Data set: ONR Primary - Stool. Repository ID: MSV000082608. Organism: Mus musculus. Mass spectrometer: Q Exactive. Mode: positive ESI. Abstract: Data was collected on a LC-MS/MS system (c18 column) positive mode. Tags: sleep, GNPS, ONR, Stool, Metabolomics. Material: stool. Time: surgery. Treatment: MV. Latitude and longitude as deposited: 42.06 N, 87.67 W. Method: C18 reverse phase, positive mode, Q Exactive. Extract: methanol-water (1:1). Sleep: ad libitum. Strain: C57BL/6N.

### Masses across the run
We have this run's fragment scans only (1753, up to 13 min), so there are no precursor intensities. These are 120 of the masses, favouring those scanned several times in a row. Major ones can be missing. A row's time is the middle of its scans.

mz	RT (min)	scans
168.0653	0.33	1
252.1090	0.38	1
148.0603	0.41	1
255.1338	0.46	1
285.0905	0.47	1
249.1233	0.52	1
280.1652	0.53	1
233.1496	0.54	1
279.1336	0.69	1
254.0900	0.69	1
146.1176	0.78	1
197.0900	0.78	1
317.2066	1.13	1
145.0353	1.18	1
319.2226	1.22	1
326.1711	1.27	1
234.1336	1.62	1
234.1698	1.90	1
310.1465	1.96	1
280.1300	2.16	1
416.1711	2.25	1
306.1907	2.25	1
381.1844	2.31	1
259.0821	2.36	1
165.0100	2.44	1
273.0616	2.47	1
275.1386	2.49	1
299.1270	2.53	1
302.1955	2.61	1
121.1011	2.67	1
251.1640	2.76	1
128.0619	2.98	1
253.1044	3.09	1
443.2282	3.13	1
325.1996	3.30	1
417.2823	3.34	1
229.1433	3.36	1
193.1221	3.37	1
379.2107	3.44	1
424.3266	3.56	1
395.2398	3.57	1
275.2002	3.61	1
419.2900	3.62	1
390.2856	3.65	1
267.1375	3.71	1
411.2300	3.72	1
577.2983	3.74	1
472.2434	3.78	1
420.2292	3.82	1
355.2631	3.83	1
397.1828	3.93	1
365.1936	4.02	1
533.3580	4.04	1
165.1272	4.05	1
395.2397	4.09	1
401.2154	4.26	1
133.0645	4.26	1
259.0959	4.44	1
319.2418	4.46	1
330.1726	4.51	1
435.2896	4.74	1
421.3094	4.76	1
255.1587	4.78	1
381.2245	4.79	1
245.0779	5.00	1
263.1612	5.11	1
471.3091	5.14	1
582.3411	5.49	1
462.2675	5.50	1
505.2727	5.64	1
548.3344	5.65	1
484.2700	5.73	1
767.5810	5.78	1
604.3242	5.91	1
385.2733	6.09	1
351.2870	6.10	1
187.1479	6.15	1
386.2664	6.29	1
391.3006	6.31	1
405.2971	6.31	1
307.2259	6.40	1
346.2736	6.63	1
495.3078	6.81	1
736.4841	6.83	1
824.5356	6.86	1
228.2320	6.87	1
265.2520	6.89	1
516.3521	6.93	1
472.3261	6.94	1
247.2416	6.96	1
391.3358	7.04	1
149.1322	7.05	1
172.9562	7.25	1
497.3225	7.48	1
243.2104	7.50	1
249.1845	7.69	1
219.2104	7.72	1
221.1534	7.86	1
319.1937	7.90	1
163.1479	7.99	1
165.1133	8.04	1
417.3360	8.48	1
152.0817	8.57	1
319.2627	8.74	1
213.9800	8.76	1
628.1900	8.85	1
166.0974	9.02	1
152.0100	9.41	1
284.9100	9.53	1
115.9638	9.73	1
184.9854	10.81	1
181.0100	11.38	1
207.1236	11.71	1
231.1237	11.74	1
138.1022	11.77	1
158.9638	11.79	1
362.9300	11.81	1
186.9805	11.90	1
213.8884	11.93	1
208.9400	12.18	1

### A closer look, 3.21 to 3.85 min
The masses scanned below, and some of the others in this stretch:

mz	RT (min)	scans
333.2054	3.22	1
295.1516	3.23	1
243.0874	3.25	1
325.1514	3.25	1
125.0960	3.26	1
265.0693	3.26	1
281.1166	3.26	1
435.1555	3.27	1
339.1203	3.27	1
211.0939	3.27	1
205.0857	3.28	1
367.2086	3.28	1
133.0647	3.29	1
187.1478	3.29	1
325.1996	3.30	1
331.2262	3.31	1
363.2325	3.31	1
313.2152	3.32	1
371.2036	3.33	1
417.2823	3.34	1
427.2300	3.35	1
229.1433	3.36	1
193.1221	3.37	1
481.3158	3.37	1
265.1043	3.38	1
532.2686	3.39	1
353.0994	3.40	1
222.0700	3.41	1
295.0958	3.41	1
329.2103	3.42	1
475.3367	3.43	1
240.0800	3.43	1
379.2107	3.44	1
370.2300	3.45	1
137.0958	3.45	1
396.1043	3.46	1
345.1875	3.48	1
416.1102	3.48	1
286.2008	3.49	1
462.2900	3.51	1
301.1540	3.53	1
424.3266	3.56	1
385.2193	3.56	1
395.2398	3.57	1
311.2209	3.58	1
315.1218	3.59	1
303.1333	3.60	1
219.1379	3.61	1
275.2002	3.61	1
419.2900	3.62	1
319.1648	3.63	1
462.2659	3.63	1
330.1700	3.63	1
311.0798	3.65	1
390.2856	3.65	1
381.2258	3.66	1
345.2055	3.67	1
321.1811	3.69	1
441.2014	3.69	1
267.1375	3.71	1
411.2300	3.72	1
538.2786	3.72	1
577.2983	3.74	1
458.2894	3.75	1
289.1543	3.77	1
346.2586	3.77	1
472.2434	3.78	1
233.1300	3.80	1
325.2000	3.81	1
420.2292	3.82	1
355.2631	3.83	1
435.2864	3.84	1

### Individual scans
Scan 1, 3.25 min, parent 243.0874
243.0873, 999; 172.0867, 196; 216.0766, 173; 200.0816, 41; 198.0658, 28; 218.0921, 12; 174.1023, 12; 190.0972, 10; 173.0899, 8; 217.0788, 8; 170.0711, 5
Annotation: Putatively lumichrome (C12H10N4O2, [M+H]+): Cc1cc2nc3[nH]c(=O)[nH]c(=O)c3nc2cc1C.
Peak formulas, by exact mass: 243.0873 C12H11N4O2+ precursor | 216.0766 C11H10N3O2+ | 200.0816 C11H10N3O+ | 198.0658 C11H8N3O+ | 172.0867 C10H10N3+ | 170.0711 C10H8N3+

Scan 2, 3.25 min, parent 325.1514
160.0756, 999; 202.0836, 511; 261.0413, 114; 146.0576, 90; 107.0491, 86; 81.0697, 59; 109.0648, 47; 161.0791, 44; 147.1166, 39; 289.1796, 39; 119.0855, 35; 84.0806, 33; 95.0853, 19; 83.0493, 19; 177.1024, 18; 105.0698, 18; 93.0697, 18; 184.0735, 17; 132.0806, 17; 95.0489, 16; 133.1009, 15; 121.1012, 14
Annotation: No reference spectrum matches. No formula scored well. By mass alone: 107.0491 C7H7O+, 81.0697 C6H9+.

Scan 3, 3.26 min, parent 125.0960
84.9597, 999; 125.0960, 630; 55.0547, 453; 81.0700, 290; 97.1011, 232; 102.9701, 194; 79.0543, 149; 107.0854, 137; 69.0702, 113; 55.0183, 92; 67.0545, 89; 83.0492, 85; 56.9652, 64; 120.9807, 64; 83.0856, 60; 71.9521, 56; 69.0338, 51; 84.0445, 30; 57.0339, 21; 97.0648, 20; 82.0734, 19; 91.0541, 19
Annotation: C8H13O+; most likely C8H12O as [M+H]+. No structure assigned. Confidence 0.75.
Peak formulas, by exact mass: 125.0960 C8H13O+ precursor | 107.0854 C8H11+ | 97.1011 C7H13+ | 83.0856 C6H11+ | 83.0492 C5H7O+ | 81.0700 C6H9+ | 79.0543 C6H7+ | 69.0702 C5H9+ | 69.0338 C4H5O+ | 67.0545 C5H7+ | 55.0547 C4H7+ | 55.0183 C3H3O+
Chance of each structure for C8H12O [M+H]+: 3,5-Dimethyl-2-cyclohexen-1-one, CC1=CC(=O)CC(C)C1: 0.04 | 3,4-dimethylcyclohex-2-en-1-one, CC1=CC(=O)CCC1C: 0.04 | 2,5-dimethylcyclohex-2-en-1-one, CC1=CCC(C)CC1=O: 0.04 | other: 0.88

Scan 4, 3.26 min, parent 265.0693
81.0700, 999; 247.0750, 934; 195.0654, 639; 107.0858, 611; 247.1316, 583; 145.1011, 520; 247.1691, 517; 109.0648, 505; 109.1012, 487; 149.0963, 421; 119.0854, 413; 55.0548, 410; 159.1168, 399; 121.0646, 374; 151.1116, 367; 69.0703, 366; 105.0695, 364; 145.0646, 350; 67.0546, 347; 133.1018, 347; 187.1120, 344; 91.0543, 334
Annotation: Elutes with scan 1, and together they fit one molecule, C12H10N4O2, as [M+H]+ there and [M+Na]+ here. That would make the ion C12H10N4NaO2+.

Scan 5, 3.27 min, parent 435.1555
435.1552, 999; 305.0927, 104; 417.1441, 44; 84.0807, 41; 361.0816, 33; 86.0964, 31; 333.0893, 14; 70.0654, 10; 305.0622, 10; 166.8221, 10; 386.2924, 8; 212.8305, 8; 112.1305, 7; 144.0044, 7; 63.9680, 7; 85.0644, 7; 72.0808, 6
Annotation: C19H28N2NaO6S+; most likely C19H28N2O6S as [M+Na]+. No structure assigned. Confidence 0.87.
Peak formulas, by exact mass: 435.1552 C19H28N2NaO6S+ precursor | 417.1441 C19H26N2NaO5S+ | 361.0816 C15H18N2NaO5S+ | 333.0893 C16H17N2O4S+ | 305.0927 C13H18N2NaO3S+ | 86.0964 C5H12N+ | 85.0644 C5H9O+ | 84.0807 C5H10N+ | 72.0808 C4H10N+ | 70.0654 C4H8N+
Chance of each structure for C19H28N2O6S [M+Na]+: CC(C)(CO)C(O)C(=O)NCCC(=O)NCCSC(=O)C(O)c1ccccc1 (in silico): 0.17 | CC(C)(CO)C(O)C(=O)NCCC(=O)NCCSC(=O)Cc1ccc(O)cc1 (in silico): 0.05 | other: 0.78

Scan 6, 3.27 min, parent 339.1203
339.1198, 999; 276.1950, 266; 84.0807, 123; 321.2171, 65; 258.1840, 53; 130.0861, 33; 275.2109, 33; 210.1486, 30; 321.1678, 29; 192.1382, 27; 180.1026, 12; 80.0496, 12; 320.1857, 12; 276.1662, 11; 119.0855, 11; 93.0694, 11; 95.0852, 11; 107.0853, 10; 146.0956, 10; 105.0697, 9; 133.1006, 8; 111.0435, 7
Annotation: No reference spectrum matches. No formula scored well. By mass alone: 130.0861 C6H12NO2+, 84.0807 C5H10N+. Possible markers: 84.0807 (lysine or pipecolate immonium).

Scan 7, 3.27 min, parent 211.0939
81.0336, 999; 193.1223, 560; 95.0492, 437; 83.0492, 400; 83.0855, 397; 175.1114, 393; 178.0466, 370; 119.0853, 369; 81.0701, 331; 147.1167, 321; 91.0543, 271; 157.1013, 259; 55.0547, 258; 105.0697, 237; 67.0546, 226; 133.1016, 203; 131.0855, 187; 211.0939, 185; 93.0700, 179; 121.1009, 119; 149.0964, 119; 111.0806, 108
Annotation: Tentative composition C9H16NaO4+. Confidence 0.76.
Peak formulas, by exact mass: 211.0939 C9H16NaO4+ precursor | 119.0853 C9H11+ | 111.0806 C7H11O+ | 105.0697 C8H9+ | 95.0492 C6H7O+ | 93.0700 C7H9+ | 91.0543 C7H7+ | 83.0855 C6H11+ | 83.0492 C5H7O+ | 81.0701 C6H9+ | 81.0336 C5H5O+ | 67.0546 C5H7+ | 55.0547 C4H7+
Chance of each structure for C9H16O4 [M+Na]+: Azelaic acid, O=C(O)CCCCCCCC(=O)O: 0.27 | Suberic acid monomethyl ester, COC(=O)CCCCCCC(=O)O: 0.04 | other: 0.69

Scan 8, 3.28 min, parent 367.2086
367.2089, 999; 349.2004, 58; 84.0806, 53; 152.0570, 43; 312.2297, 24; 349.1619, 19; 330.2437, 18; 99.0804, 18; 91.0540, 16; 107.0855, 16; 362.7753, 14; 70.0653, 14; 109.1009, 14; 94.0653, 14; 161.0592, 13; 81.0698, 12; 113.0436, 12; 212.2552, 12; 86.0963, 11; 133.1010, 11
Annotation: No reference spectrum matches. No formula scored well. By mass alone: 133.1010 C10H13+, 109.1009 C8H13+, 107.0855 C8H11+, 99.0804 C6H11O+, 94.0653 C6H8N+, 91.0540 C7H7+, 86.0963 C5H12N+, 84.0806 C5H10N+, 81.0698 C6H9+, 70.0653 C4H8N+. Possible markers: 91.0540 (benzyl or tropylium), 86.0963 (leucine or isoleucine immonium), 84.0806 (lysine or pipecolate immonium).

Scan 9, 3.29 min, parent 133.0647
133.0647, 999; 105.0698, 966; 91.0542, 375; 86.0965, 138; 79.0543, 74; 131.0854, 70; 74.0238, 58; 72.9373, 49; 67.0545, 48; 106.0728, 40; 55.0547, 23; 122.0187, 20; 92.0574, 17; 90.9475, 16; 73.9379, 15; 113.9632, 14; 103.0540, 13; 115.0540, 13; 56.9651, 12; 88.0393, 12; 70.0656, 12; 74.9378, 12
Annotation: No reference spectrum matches. No formula scored well. Mass differences fit CO to 105.0698, C2H2O to 91.0542. By mass alone: 105.0698 C8H9+, 91.0542 C7H7+, 86.0965 C5H12N+, 79.0543 C6H7+, 67.0545 C5H7+. Possible markers: 91.0542 (benzyl or tropylium).

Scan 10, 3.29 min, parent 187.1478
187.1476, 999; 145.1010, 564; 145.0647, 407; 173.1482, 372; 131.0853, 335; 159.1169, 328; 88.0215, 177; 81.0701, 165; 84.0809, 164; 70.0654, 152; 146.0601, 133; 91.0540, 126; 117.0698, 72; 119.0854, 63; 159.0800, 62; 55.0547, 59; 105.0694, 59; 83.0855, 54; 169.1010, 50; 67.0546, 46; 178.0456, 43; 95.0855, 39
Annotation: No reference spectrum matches. No formula scored well. Mass differences fit C2H4 to 159.1169, C3H6 to 145.1010, C4H8 to 131.0853, C5H8 to 119.0854. By mass alone: 159.1169 C12H15+, 145.1010 C11H13+, 131.0853 C10H11+, 119.0854 C9H11+, 117.0698 C9H9+, 105.0694 C8H9+, 95.0855 C7H11+, 91.0540 C7H7+, 83.0855 C6H11+, 81.0701 C6H9+, 67.0546 C5H7+, 55.0547 C4H7+. Possible markers: 91.0540 (benzyl or tropylium).

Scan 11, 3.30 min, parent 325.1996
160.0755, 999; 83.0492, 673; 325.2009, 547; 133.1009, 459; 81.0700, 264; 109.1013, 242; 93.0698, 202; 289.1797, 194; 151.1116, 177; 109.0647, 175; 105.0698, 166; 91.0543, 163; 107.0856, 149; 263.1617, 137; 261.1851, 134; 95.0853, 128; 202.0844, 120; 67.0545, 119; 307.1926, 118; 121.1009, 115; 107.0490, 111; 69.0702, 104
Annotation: Tentative composition C18H29O5+. Another ion of the same compound would help confirm this. Confidence 0.90.
Peak formulas, by exact mass: 325.2009 C18H29O5+ precursor | 289.1797 C18H25O3+ | 261.1851 C17H25O2+ | 151.1116 C10H15O+ | 133.1009 C10H13+ | 121.1009 C9H13+ | 109.1013 C8H13+ | 109.0647 C7H9O+ | 107.0856 C8H11+ | 107.0490 C7H7O+ | 105.0698 C8H9+ | 95.0853 C7H11+ | 93.0698 C7H9+ | 91.0543 C7H7+ | 83.0492 C5H7O+ | 81.0700 C6H9+ | 69.0702 C5H9+ | 67.0545 C5H7+

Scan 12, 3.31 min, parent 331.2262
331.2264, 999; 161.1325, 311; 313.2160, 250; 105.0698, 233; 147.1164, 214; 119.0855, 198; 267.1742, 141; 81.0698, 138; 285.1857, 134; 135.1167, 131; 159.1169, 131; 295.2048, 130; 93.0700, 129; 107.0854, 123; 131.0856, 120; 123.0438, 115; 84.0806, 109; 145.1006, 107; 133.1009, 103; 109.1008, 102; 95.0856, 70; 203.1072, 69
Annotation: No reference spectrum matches. No formula scored well. Mass differences fit H2O to 313.2160, 2 H2O to 295.2048, C2H6O to 285.1857. By mass alone: 161.1325 C12H17+, 159.1169 C12H15+, 147.1164 C11H15+, 145.1006 C11H13+, 135.1167 C10H15+, 133.1009 C10H13+, 131.0856 C10H11+, 123.0438 C7H7O2+, 119.0855 C9H11+, 109.1008 C8H13+, 107.0854 C8H11+, 105.0698 C8H9+, 95.0856 C7H11+, 93.0700 C7H9+, 84.0806 C5H10N+, 81.0698 C6H9+. Possible markers: 84.0806 (lysine or pipecolate immonium).

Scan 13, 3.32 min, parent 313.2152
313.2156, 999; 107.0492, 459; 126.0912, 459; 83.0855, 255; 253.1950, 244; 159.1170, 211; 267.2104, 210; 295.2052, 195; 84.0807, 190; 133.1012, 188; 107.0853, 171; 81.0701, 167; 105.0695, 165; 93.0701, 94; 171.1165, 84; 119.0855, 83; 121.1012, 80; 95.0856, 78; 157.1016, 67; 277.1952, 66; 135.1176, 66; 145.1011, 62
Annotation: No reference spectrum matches. No formula scored well. Mass differences fit H2O to 295.2052, 2 H2O to 277.1952, CH2O2 to 267.2104, C2H4O2 to 253.1950. By mass alone: 171.1165 C13H15+, 159.1170 C12H15+, 157.1016 C12H13+, 145.1011 C11H13+, 133.1012 C10H13+, 121.1012 C9H13+, 119.0855 C9H11+, 107.0853 C8H11+, 107.0492 C7H7O+, 105.0695 C8H9+, 95.0856 C7H11+, 93.0701 C7H9+, 84.0807 C5H10N+, 83.0855 C6H11+, 81.0701 C6H9+. Possible markers: 84.0807 (lysine or pipecolate immonium).

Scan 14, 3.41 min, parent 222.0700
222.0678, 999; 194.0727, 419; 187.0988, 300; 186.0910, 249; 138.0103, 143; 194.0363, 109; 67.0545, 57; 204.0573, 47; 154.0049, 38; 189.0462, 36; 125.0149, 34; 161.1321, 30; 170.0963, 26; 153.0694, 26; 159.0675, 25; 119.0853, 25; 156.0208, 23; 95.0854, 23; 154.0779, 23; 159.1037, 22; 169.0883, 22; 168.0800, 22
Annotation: C12H13ClNO+; most likely C12H12ClNO as [M+H]+. No structure assigned. Confidence 0.74.
Peak formulas, by exact mass: 222.0678 C12H13ClNO+ precursor | 204.0573 C12H11ClN+ | 194.0727 C11H13ClN+ | 194.0363 C10H9ClNO+ | 187.0988 C12H13NO+• | 186.0910 C12H12NO+ | 170.0963 C12H12N+ | 168.0800 C12H10N+ | 156.0208 C7H7ClNO+ | 154.0049 C7H5ClNO+ | 153.0694 C12H9+ | 138.0103 C7H5ClN+ | 125.0149 C7H6Cl+ | 119.0853 C9H11+ | 95.0854 C7H11+ | 67.0545 C5H7+

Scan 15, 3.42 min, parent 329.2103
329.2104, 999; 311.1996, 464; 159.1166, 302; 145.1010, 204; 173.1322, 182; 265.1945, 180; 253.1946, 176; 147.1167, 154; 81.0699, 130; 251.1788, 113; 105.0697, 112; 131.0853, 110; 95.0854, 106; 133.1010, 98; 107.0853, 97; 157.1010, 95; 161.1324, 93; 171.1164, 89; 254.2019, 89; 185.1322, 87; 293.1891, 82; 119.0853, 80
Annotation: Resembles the [M+H-H2O]+ spectrum of Gitoxigenin (CC12CCC(O)CC1CCC1C2CCC2(C)C(C3=CC(=O)OC3)C(O)CC12O, m/z 373.2373); the precursor differs by -C2H4O. Ion formula C21H29O3+. The formula is firmer than the structure.
Peak formulas, by exact mass: 329.2104 C21H29O3+ precursor | 311.1996 C21H27O2+ | 293.1891 C21H25O+ | 265.1945 C20H25+ | 185.1322 C14H17+ | 173.1322 C13H17+ | 171.1164 C13H15+ | 161.1324 C12H17+ | 159.1166 C12H15+ | 157.1010 C12H13+ | 147.1167 C11H15+ | 145.1010 C11H13+ | 133.1010 C10H13+ | 131.0853 C10H11+ | 119.0853 C9H11+ | 107.0853 C8H11+ | 105.0697 C8H9+ | 95.0854 C7H11+ | 81.0699 C6H9+

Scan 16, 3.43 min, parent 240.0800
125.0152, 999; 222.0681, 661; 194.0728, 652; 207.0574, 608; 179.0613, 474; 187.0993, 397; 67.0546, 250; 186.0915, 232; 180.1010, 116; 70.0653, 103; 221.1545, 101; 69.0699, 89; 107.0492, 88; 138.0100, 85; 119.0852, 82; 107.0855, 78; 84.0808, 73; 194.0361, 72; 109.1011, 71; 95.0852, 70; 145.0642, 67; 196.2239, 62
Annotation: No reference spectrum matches. No formula scored well. By mass alone: 119.0852 C9H11+, 109.1011 C8H13+, 107.0855 C8H11+, 107.0492 C7H7O+, 95.0852 C7H11+, 84.0808 C5H10N+, 70.0653 C4H8N+, 69.0699 C5H9+, 67.0546 C5H7+.

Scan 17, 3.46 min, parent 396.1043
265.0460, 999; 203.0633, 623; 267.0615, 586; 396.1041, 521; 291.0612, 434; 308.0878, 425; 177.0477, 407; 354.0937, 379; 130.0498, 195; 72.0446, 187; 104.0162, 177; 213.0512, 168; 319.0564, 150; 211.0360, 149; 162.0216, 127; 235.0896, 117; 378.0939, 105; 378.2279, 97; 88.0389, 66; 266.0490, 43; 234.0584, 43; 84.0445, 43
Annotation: Tentative composition C17H22N3O4S2+. Confidence 0.80.
Peak formulas, by exact mass: 396.1041 C17H22N3O4S2+ precursor | 378.0939 C17H20N3O3S2+ | 354.0937 C15H20N3O3S2+ | 319.0564 C15H15N2O2S2+ | 308.0878 C14H18N3OS2+ | 291.0612 C14H15N2OS2+ | 267.0615 C12H15N2OS2+ | 265.0460 C12H13N2OS2+ | 235.0896 C12H15N2OS+ | 234.0584 C12H12NO2S+ | 213.0512 C9H13N2S2+ | 211.0360 C9H11N2S2+ | 203.0633 C11H11N2S+ | 177.0477 C9H9N2S+ | 162.0216 C5H8NO3S+ | 130.0498 C5H8NO3+ | 104.0162 C3H6NOS+ | 88.0389 C3H6NO2+ | 84.0445 C4H6NO+ | 72.0446 C3H6NO+

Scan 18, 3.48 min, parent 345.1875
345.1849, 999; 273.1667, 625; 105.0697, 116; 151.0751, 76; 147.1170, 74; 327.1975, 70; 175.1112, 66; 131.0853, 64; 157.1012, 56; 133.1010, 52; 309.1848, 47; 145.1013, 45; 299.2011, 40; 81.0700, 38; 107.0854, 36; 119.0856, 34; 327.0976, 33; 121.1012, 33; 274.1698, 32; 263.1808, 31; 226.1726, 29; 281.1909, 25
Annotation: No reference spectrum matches. No formula scored well. By mass alone: 157.1012 C12H13+, 147.1170 C11H15+, 145.1013 C11H13+, 133.1010 C10H13+, 131.0853 C10H11+, 121.1012 C9H13+, 119.0856 C9H11+, 107.0854 C8H11+, 105.0697 C8H9+, 81.0700 C6H9+.

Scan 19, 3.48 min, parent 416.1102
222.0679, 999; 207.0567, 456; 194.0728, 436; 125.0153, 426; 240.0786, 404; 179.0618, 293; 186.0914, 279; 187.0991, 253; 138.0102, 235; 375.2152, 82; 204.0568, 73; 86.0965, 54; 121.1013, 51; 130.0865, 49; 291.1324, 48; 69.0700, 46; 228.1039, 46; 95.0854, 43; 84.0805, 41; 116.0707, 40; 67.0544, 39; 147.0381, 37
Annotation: C18H23ClNO8+; most likely C18H22ClNO8 as [M+H]+. No structure assigned. Confidence 0.93. Class: Organooxygen compounds.
Peak formulas, by exact mass: 240.0786 C12H15ClNO2+ | 222.0679 C12H13ClNO+ | 207.0567 C12H12ClO+ | 204.0568 C12H11ClN+ | 194.0728 C11H13ClN+ | 187.0991 C12H13NO+• | 186.0914 C12H12NO+ | 179.0618 C11H12Cl+ | 138.0102 C7H5ClN+ | 130.0865 C6H12NO2+ | 125.0153 C7H6Cl+ | 121.1013 C9H13+ | 95.0854 C7H11+ | 86.0965 C5H12N+ | 84.0805 C5H10N+ | 69.0700 C5H9+
Chance of each structure for C18H22ClNO8 [M+H]+: O=C(O)C1OC(ONC2(c3ccccc3Cl)CCCCC2=O)C(O)C(O)C1O (in silico): 0.22 | other: 0.78

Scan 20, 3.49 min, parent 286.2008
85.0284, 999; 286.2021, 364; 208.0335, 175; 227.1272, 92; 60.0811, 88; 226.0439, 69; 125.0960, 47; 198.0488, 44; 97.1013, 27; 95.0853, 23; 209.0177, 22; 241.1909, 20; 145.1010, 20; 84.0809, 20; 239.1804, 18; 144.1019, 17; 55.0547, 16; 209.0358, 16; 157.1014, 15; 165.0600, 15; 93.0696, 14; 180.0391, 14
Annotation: Level 3: CAR 8:1 | C15H27NO4 | [M+H]+.
Peak formulas, by exact mass: 286.2021 C15H28NO4+ precursor | 227.1272 C12H19O4+ | 125.0960 C8H13O+ | 85.0284 C4H5O2+ | 60.0811 C3H10N+

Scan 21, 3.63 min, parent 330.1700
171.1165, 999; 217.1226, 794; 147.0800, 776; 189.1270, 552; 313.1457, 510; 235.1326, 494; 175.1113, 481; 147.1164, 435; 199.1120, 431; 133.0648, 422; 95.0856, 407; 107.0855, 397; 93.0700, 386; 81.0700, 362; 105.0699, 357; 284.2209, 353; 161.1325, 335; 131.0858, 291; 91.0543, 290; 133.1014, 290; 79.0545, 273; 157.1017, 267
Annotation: Ion formula C19H24NO4+; adduct and structure open. Confidence 0.98.
Peak formulas, by exact mass: 235.1326 C14H19O3+ | 217.1226 C14H17O2+ | 199.1120 C14H15O+ | 189.1270 C13H17O+ | 175.1113 C12H15O+ | 171.1165 C13H15+ | 161.1325 C12H17+ | 157.1017 C12H13+ | 147.1164 C11H15+ | 147.0800 C10H11O+ | 133.1014 C10H13+ | 133.0648 C9H9O+ | 131.0858 C10H11+ | 107.0855 C8H11+ | 105.0699 C8H9+ | 95.0856 C7H11+ | 93.0700 C7H9+ | 91.0543 C7H7+ | 81.0700 C6H9+ | 79.0545 C6H7+

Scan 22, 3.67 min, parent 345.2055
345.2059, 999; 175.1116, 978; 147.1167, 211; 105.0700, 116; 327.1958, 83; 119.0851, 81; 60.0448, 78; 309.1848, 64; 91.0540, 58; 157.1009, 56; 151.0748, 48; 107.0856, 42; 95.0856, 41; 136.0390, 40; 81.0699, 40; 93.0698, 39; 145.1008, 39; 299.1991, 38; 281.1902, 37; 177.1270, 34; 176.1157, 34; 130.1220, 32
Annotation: Ion formula C21H29O4+; adduct and structure open. Confidence 1.00.
Peak formulas, by exact mass: 345.2059 C21H29O4+ precursor | 327.1958 C21H27O3+ | 309.1848 C21H25O2+ | 175.1116 C12H15O+ | 157.1009 C12H13+ | 151.0748 C9H11O2+ | 147.1167 C11H15+ | 119.0851 C9H11+ | 107.0856 C8H11+ | 105.0700 C8H9+ | 95.0856 C7H11+ | 91.0540 C7H7+ | 81.0699 C6H9+

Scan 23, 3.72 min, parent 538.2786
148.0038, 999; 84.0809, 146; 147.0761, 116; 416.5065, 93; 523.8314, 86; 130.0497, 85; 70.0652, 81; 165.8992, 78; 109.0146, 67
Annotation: C26H45NNaO7S+; most likely C26H45NO7S as [M+Na]+. No structure assigned. Confidence 0.70.
Peak formulas, by exact mass: 148.0038 C2H7NNaO3S+ | 130.0497 C5H8NO3+ | 84.0809 C5H10N+ | 70.0652 C4H8N+
Chance of each structure for C26H45NO7S [M+Na]+: Taurocholic acid, CC(CCC(=O)NCCS(=O)(=O)O)C1CCC2C3C(O)CC4CC(O)CCC4(C)C3CC(O)C12C: 0.10 | other: 0.90

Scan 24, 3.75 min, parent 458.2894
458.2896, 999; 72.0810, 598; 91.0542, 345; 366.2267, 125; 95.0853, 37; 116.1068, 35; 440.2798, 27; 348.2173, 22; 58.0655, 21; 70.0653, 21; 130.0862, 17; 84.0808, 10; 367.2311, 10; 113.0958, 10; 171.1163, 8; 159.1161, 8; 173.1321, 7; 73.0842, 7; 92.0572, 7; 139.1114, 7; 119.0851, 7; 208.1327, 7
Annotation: Tentative composition C27H40NO5+. Confidence 0.82.
Peak formulas, by exact mass: 458.2896 C27H40NO5+ precursor | 440.2798 C27H38NO4+ | 366.2267 C20H32NO5+ | 116.1068 C6H14NO+ | 95.0853 C7H11+ | 91.0542 C7H7+ | 72.0810 C4H10N+

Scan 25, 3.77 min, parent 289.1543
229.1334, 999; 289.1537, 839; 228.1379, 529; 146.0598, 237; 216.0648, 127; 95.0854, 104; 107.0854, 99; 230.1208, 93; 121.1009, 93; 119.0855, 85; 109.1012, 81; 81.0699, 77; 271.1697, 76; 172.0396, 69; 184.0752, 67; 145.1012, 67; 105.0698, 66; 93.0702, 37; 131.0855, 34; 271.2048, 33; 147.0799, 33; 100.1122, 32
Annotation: Tentative composition C16H21N2O3+. This spectrum alone may not be enough to confirm it. Confidence 0.53.
Peak formulas, by exact mass: 289.1537 C16H21N2O3+ precursor | 229.1334 C14H17N2O+ | 228.1379 C15H18NO+ | 216.0648 C12H10NO3+ | 184.0752 C12H10NO+ | 172.0396 C10H6NO2+ | 146.0598 C9H8NO+ | 145.1012 C11H13+ | 121.1009 C9H13+ | 119.0855 C9H11+ | 109.1012 C8H13+ | 107.0854 C8H11+ | 105.0698 C8H9+ | 95.0854 C7H11+ | 81.0699 C6H9+

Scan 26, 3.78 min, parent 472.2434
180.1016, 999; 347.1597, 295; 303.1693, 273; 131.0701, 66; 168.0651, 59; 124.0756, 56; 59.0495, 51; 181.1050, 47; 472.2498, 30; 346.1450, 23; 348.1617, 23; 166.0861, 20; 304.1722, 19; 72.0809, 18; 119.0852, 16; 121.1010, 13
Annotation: Ion formula C25H34N3O6+; adduct and structure open. Another ion of the same compound would help confirm this. Confidence 0.92.
Peak formulas, by exact mass: 347.1597 C18H23N2O5+ | 303.1693 C17H23N2O3+ | 180.1016 C10H14NO2+ | 168.0651 C8H10NO3+ | 131.0701 C6H11O3+ | 124.0756 C7H10NO+ | 59.0495 C3H7O+

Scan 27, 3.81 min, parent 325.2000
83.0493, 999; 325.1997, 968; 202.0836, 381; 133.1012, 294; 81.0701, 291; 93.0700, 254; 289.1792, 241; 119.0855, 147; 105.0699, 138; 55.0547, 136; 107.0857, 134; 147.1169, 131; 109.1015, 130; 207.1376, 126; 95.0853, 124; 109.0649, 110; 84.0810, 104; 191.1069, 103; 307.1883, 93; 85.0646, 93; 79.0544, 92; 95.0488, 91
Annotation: Level 4: C18H29O5+.
Peak formulas, by exact mass: 325.1997 C18H29O5+ precursor | 289.1792 C18H25O3+ | 207.1376 C13H19O2+ | 191.1069 C12H15O2+ | 147.1169 C11H15+ | 133.1012 C10H13+ | 119.0855 C9H11+ | 109.1015 C8H13+ | 109.0649 C7H9O+ | 107.0857 C8H11+ | 105.0699 C8H9+ | 95.0853 C7H11+ | 95.0488 C6H7O+ | 93.0700 C7H9+ | 85.0646 C5H9O+ | 83.0493 C5H7O+ | 81.0701 C6H9+ | 79.0544 C6H7+ | 55.0547 C4H7+

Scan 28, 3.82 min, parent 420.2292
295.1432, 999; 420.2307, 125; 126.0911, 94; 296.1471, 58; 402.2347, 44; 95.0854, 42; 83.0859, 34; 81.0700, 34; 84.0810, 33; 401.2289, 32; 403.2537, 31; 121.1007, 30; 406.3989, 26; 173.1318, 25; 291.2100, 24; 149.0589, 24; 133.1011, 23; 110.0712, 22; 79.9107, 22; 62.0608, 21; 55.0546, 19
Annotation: Tentative composition C25H30N3O3+. Confidence 0.71.
Peak formulas, by exact mass: 420.2307 C25H30N3O3+ precursor | 295.1432 C18H19N2O2+ | 126.0911 C7H12NO+ | 95.0854 C7H11+

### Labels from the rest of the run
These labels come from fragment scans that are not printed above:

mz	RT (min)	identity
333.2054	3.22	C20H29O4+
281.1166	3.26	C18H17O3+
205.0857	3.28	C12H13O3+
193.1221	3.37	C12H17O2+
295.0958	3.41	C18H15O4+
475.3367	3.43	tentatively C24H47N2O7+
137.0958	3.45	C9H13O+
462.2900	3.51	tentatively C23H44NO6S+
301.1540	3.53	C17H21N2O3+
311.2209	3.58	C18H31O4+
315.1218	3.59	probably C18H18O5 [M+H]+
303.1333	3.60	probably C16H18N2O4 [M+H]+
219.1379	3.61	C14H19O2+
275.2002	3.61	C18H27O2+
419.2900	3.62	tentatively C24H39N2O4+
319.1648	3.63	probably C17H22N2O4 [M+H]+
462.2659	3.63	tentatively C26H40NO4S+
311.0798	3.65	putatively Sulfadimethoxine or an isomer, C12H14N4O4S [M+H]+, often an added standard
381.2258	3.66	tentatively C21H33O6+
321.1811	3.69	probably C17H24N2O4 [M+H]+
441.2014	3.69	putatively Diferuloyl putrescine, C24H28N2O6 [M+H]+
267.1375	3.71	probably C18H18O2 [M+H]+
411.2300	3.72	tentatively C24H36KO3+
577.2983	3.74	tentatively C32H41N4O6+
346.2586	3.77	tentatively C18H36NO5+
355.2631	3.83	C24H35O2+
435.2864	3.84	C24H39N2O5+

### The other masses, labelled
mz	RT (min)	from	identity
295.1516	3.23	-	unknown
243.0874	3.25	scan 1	putatively lumichrome, C12H10N4O2 [M+H]+
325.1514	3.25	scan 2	unknown
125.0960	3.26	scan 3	probably C8H12O [M+H]+
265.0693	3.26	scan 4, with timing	probably [M+Na]+ of the molecule that gives 243.0874 (putatively lumichrome)
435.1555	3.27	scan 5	probably C19H28N2O6S [M+Na]+
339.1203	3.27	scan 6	unknown
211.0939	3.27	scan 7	tentatively C9H16NaO4+
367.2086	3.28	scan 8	unknown
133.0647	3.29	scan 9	unknown
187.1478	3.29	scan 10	unknown
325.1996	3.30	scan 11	tentatively C18H29O5+
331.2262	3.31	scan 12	unknown
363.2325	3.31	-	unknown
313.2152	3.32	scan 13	unknown
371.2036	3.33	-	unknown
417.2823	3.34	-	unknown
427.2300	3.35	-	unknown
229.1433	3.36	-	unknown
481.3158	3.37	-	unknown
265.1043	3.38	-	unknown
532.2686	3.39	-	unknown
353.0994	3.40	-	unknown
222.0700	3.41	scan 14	probably C12H12ClNO [M+H]+
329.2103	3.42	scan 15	C21H29O3+
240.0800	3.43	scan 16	unknown
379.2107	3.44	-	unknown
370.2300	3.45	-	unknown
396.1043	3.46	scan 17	tentatively C17H22N3O4S2+
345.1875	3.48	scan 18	unknown
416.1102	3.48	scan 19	probably C18H22ClNO8 [M+H]+
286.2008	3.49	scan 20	CAR 8:1, C15H27NO4 [M+H]+
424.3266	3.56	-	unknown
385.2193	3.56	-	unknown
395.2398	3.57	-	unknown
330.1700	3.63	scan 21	C19H24NO4+
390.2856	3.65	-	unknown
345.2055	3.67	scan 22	C21H29O4+
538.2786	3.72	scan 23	probably C26H45NO7S [M+Na]+
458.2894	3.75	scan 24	tentatively C27H40NO5+
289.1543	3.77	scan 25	tentatively C16H21N2O3+
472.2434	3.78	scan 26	probably C25H34N3O6+
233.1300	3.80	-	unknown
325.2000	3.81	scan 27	C18H29O5+
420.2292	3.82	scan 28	tentatively C25H30N3O3+

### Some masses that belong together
- At 3.25 min, 2 masses probably come from one molecule, putatively lumichrome (C12H10N4O2): 243.0874 [M+H]+ and 265.0693 [M+Na]+.